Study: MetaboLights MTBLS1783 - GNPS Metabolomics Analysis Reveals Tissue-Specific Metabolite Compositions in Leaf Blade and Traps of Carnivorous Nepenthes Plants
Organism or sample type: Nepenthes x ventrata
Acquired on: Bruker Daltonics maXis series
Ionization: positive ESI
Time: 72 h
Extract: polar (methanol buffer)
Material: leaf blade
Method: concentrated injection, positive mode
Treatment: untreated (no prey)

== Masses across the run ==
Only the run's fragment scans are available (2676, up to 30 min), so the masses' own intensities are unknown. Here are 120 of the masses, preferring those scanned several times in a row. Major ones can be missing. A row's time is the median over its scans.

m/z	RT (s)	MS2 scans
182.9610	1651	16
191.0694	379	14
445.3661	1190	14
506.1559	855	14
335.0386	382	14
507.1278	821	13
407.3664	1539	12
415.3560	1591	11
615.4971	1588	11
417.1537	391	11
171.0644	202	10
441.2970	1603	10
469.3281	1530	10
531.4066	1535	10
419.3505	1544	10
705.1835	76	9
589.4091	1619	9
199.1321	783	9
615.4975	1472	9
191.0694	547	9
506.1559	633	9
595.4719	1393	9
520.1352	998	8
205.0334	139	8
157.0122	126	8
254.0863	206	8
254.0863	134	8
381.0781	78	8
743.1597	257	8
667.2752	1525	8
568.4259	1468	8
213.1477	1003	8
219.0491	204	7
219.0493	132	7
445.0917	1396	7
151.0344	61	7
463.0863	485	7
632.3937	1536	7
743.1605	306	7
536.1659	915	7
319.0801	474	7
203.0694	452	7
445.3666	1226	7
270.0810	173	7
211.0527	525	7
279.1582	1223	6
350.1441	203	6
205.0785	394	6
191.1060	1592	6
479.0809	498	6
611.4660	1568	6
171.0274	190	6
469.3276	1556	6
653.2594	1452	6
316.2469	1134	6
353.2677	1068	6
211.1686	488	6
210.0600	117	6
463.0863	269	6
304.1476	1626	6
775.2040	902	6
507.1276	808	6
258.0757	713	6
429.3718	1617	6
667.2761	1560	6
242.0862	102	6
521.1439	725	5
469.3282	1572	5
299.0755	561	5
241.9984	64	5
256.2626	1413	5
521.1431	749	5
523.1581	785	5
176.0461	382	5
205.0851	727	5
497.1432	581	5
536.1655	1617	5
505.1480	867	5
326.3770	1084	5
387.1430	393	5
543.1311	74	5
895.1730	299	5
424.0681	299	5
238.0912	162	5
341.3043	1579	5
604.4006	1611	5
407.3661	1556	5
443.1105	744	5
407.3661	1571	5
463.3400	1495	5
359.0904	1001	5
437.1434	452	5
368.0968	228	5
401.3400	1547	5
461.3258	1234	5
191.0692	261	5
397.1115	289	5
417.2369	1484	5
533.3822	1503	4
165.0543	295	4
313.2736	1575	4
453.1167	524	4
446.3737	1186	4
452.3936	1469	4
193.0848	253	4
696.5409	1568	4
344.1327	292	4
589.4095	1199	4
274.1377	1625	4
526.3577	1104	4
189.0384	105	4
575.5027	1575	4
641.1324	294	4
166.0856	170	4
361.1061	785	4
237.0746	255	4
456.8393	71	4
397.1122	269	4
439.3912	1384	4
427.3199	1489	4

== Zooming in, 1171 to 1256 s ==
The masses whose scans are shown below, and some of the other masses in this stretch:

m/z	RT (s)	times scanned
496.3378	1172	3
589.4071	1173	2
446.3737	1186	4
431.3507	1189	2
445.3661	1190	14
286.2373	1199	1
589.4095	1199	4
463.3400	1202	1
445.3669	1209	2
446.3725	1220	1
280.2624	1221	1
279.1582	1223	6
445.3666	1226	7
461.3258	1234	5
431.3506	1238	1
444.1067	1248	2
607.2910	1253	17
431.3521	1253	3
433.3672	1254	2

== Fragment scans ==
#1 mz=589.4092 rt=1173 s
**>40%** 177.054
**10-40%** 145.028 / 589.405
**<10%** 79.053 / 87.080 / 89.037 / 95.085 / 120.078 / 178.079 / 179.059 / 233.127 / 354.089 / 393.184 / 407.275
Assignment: Ion formula probably C35H57O7+. Confidence 0.80.
Possible structures for C35H56O7 [M+H]+ (probability): COc1cc(C=CC(=O)OCC2COC(=O)CCCCCCCCCCCCCCCCCCCCCO2)ccc1O: 40%; not listed: 60%
Annotated peaks: 87.080 C5H11O+; 95.085 C7H11+; 145.028 C9H5O2+; 177.054 C10H9O3+; 589.405 precursor

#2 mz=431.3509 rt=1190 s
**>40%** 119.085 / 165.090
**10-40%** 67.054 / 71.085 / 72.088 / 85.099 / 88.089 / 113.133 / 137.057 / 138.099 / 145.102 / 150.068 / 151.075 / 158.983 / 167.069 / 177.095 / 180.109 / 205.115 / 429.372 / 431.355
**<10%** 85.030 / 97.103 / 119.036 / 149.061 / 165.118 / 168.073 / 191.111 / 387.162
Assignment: Ion formula probably C28H47O3+. Confidence 0.83.
Annotated peaks: 67.054 C5H7+; 71.085 C5H11+; 119.085 C9H11+; 150.068 C9H10O2+•; 151.075 C9H11O2+; 165.090 C10H13O2+; 431.355 precursor

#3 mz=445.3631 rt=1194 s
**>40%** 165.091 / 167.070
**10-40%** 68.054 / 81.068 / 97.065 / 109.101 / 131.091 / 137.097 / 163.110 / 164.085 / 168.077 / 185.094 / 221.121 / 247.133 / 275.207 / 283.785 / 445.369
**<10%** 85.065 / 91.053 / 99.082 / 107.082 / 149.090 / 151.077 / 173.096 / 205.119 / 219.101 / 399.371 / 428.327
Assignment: Small ions: 137.097 C9H13O+, 109.101 C8H13+, 97.065 C6H9O+, 85.065 C5H9O+. Candidate ion formulas, none certain: C24H49N2O5+, score 0.20.

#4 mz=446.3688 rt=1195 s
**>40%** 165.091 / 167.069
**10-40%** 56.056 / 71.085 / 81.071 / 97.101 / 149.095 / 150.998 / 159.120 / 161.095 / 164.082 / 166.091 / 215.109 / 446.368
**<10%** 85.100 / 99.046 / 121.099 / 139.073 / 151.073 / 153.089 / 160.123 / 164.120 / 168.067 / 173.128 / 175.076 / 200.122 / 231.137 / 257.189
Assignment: Ion formula probably C29H49O3+. What was isolated is the M+1 isotope of that ion. Confidence 0.79.

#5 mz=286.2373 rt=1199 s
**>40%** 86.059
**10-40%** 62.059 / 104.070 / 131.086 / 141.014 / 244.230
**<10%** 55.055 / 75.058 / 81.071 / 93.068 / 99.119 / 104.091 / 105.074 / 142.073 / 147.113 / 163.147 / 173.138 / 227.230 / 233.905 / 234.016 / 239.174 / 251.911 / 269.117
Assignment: Likely formula C16H31NO3 ([M+H]+, ion C16H32NO3+).

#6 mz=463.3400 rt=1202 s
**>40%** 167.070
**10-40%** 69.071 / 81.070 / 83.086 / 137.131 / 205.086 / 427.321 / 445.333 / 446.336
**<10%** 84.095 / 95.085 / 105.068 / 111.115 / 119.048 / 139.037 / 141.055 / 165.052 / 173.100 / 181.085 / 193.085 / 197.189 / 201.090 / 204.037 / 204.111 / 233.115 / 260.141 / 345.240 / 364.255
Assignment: Likely formula C28H46O5 ([M+H]+, ion C28H47O5+). Confidence 0.84.
Annotated peaks: 69.071 C5H9+; 81.070 C6H9+; 83.086 C6H11+; 95.085 C7H11+; 141.055 C7H9O3+; 167.070 C9H11O3+; 181.085 C10H13O3+; 193.085 C11H13O3+; 201.090 C13H13O2+; 205.086 C12H13O3+; 345.240 C22H33O3+; 427.321 C28H43O3+ loss of 2 H2O

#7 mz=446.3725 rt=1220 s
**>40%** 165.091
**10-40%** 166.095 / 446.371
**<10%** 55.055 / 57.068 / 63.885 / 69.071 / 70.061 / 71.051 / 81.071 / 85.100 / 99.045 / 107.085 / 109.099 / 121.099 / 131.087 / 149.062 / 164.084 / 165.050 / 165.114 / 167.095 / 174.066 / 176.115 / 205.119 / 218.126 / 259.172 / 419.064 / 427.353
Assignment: Small ions: 107.085 C8H11+, 55.055 C4H7+. Candidate ion formulas, none certain: C27H48N3O2+, score 0.13.

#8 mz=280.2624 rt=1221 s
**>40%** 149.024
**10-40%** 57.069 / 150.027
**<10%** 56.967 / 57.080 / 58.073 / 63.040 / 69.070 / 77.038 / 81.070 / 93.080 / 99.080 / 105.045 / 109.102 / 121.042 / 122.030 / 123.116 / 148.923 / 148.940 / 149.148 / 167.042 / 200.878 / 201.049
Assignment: Ion formula probably C18H34NO+. Much of the strong signal is not assigned to this ion.

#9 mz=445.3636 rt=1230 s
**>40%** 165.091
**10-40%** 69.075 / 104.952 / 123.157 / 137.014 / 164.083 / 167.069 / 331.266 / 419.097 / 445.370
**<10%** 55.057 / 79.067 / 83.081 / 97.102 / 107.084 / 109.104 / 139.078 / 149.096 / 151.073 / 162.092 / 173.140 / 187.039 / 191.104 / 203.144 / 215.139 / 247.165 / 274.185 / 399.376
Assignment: Likely formula C29H48O3 ([M+H]+, ion C29H49O3+). A better scan would help confirm this. Confidence 0.75.
Annotated peaks: 149.096 C10H13O+; 164.083 C10H12O2+•; 165.091 C10H13O2+; 445.370 precursor

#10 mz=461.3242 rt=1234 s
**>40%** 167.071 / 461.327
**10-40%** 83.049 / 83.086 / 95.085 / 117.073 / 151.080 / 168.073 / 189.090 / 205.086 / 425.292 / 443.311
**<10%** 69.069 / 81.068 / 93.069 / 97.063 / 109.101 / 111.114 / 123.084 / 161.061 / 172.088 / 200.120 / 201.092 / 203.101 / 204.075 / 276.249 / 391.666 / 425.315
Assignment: Ion formula probably C28H45O5+. Confidence 0.84.
Annotated peaks: 69.069 C5H9+; 83.049 C5H7O+; 83.086 C6H11+; 95.085 C7H11+; 109.101 C8H13+; 167.071 C9H11O3+; 189.090 C12H13O2+; 201.092 C13H13O2+; 205.086 C12H13O3+; 461.327 precursor

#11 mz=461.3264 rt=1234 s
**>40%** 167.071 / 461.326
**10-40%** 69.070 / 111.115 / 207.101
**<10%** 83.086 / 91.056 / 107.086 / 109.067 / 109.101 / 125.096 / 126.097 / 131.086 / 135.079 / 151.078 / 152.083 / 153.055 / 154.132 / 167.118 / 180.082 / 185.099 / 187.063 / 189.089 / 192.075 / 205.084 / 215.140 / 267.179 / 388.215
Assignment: Ion formula C28H45O5+; adduct and structure open. A better scan would help confirm this. Confidence 0.92.
Annotated peaks: 69.070 C5H9+; 83.086 C6H11+; 109.101 C8H13+; 125.096 C8H13O+; 131.086 C10H11+; 153.055 C8H9O3+; 167.071 C9H11O3+; 207.101 C12H15O3+; 461.326 precursor

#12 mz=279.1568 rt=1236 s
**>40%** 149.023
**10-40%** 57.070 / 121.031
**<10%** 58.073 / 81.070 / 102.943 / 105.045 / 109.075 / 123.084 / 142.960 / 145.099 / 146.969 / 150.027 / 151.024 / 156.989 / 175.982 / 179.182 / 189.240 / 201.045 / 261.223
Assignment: Ion formula probably C16H23O4+. Confidence 0.79.
Annotated peaks: 57.070 C4H9+; 149.023 C8H5O3+

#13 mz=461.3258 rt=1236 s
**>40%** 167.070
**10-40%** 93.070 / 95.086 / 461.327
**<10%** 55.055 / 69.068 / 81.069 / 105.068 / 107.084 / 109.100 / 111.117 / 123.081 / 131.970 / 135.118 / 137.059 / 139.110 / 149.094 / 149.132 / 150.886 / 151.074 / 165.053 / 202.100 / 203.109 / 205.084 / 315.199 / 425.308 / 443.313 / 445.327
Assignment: Ion formula C28H45O5+; adduct and structure open. A better scan would help confirm this. Confidence 0.90.
Annotated peaks: 55.055 C4H7+; 93.070 C7H9+; 95.086 C7H11+; 109.100 C8H13+; 111.117 C8H15+; 137.059 C8H9O2+; 151.074 C9H11O2+; 167.070 C9H11O3+; 443.313 C28H43O4+ loss of H2O; 461.327 precursor

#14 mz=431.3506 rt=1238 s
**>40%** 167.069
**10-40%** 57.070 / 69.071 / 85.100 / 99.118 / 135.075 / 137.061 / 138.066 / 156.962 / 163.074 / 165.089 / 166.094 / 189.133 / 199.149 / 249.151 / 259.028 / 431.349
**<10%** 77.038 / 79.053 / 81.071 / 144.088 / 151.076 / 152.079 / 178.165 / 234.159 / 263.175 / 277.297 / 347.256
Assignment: Ion formula probably C28H47O3+.

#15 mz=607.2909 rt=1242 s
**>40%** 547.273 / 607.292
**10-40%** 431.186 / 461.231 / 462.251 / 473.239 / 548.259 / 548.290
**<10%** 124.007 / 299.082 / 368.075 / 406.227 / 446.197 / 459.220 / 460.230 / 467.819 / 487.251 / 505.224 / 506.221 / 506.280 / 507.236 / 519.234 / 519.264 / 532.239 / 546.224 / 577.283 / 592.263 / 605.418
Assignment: Ion formula probably C36H39N4O5+. A better scan would help confirm this.

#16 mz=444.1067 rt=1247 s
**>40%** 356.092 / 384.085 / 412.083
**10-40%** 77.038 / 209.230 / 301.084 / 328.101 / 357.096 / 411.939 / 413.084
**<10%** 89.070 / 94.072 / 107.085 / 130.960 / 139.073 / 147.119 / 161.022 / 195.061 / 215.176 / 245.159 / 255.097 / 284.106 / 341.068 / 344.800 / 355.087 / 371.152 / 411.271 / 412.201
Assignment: Ion formula probably C25H18NO7+.

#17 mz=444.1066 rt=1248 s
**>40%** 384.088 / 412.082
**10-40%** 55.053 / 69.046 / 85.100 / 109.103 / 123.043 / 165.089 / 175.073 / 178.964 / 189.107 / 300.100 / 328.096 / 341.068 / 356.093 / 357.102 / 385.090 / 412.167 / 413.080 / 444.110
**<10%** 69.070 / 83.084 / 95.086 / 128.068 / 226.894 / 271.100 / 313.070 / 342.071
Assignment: Precursor loses CH4O to 412.082, C2H4O2 to 384.088. Small ions: 95.086 C7H11+, 69.070 C5H9+.

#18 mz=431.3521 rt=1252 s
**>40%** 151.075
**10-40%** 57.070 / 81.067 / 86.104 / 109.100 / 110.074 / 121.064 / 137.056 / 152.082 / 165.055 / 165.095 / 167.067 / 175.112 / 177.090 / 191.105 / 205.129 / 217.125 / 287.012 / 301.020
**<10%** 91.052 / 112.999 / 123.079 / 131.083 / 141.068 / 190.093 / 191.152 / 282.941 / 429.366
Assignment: Ion formula probably C28H47O3+. A better scan would help confirm this.

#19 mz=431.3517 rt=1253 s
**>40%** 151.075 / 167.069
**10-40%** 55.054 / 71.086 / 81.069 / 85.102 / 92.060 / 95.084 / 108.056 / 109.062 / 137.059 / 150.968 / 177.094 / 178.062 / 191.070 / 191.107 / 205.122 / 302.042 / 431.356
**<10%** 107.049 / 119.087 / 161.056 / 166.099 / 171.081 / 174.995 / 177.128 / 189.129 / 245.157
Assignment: Ion formula probably C28H47O3+. Confidence 0.58.
Annotated peaks: 55.054 C4H7+; 71.086 C5H11+; 81.069 C6H9+; 85.102 C6H13+; 107.049 C7H7O+; 137.059 C8H9O2+; 151.075 C9H11O2+; 167.069 C9H11O3+; 171.081 C12H11O+; 177.128 C12H17O+; 178.062 C10H10O3+•; 191.070 C11H11O3+; 191.107 C12H15O2+; 205.122 C13H17O2+; 431.356 precursor

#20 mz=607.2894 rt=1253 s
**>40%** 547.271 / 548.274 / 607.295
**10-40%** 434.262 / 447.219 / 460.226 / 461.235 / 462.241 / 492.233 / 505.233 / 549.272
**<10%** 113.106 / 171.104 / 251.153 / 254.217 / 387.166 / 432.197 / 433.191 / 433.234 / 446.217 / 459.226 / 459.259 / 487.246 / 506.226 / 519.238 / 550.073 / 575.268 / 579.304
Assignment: Precursor loses C2H4O2 to 547.271, C6H10O4 to 461.235.

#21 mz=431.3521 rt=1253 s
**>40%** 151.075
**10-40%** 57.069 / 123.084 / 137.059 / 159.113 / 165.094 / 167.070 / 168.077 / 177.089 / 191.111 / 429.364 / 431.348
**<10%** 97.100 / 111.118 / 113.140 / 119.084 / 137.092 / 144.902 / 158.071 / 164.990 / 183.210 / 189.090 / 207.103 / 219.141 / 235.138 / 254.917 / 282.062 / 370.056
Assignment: Ion formula probably C28H47O3+. A better scan would help confirm this. Confidence 0.89.
Annotated peaks: 57.069 C4H9+; 97.100 C7H13+; 137.059 C8H9O2+; 151.075 C9H11O2+; 167.070 C9H11O3+; 168.077 C9H12O3+•; 183.210 C13H27+; 189.090 C12H13O2+; 431.348 precursor

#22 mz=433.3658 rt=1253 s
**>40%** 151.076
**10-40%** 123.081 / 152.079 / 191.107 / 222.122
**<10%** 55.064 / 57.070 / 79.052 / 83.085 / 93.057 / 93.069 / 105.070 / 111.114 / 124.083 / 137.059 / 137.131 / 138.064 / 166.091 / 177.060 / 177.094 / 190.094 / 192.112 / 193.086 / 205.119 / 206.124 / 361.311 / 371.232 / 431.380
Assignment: Ion formula probably C28H49O3+.

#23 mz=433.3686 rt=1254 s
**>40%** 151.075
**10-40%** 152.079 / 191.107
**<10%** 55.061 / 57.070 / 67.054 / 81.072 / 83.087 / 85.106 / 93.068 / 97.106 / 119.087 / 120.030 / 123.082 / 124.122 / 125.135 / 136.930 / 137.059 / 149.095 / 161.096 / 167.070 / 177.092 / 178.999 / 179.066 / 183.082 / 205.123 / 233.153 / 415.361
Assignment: Candidate ion formulas, none certain: C25H53O3S+, score 0.15.

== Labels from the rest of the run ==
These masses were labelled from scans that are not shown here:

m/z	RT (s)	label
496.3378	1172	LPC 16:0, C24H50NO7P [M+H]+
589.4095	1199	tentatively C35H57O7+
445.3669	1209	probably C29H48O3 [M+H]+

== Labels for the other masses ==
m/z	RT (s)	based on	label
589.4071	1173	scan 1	tentatively C35H57O7+
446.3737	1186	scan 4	perhaps an isotope peak of C29H49O3+
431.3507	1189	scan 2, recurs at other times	tentatively C28H47O3+ (perhaps background, or a peak's tail)
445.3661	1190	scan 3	unassigned
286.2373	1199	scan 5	probably C16H31NO3 [M+H]+
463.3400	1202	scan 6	probably C28H46O5 [M+H]+
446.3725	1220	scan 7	unassigned
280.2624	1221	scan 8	tentatively C18H34NO+ (the spectrum may be mixed)
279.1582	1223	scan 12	tentatively C16H23O4+
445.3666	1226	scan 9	probably C29H48O3 [M+H]+
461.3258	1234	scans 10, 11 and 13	tentatively C28H45O5+
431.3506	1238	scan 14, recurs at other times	tentatively C28H47O3+ (perhaps background, or a peak's tail)
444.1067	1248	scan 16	tentatively C25H18NO7+
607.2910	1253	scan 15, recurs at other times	tentatively C36H39N4O5+ (perhaps background, or a peak's tail)
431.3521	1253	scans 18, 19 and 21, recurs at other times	tentatively C28H47O3+ (perhaps background, or a peak's tail)
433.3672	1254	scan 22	tentatively C28H49O3+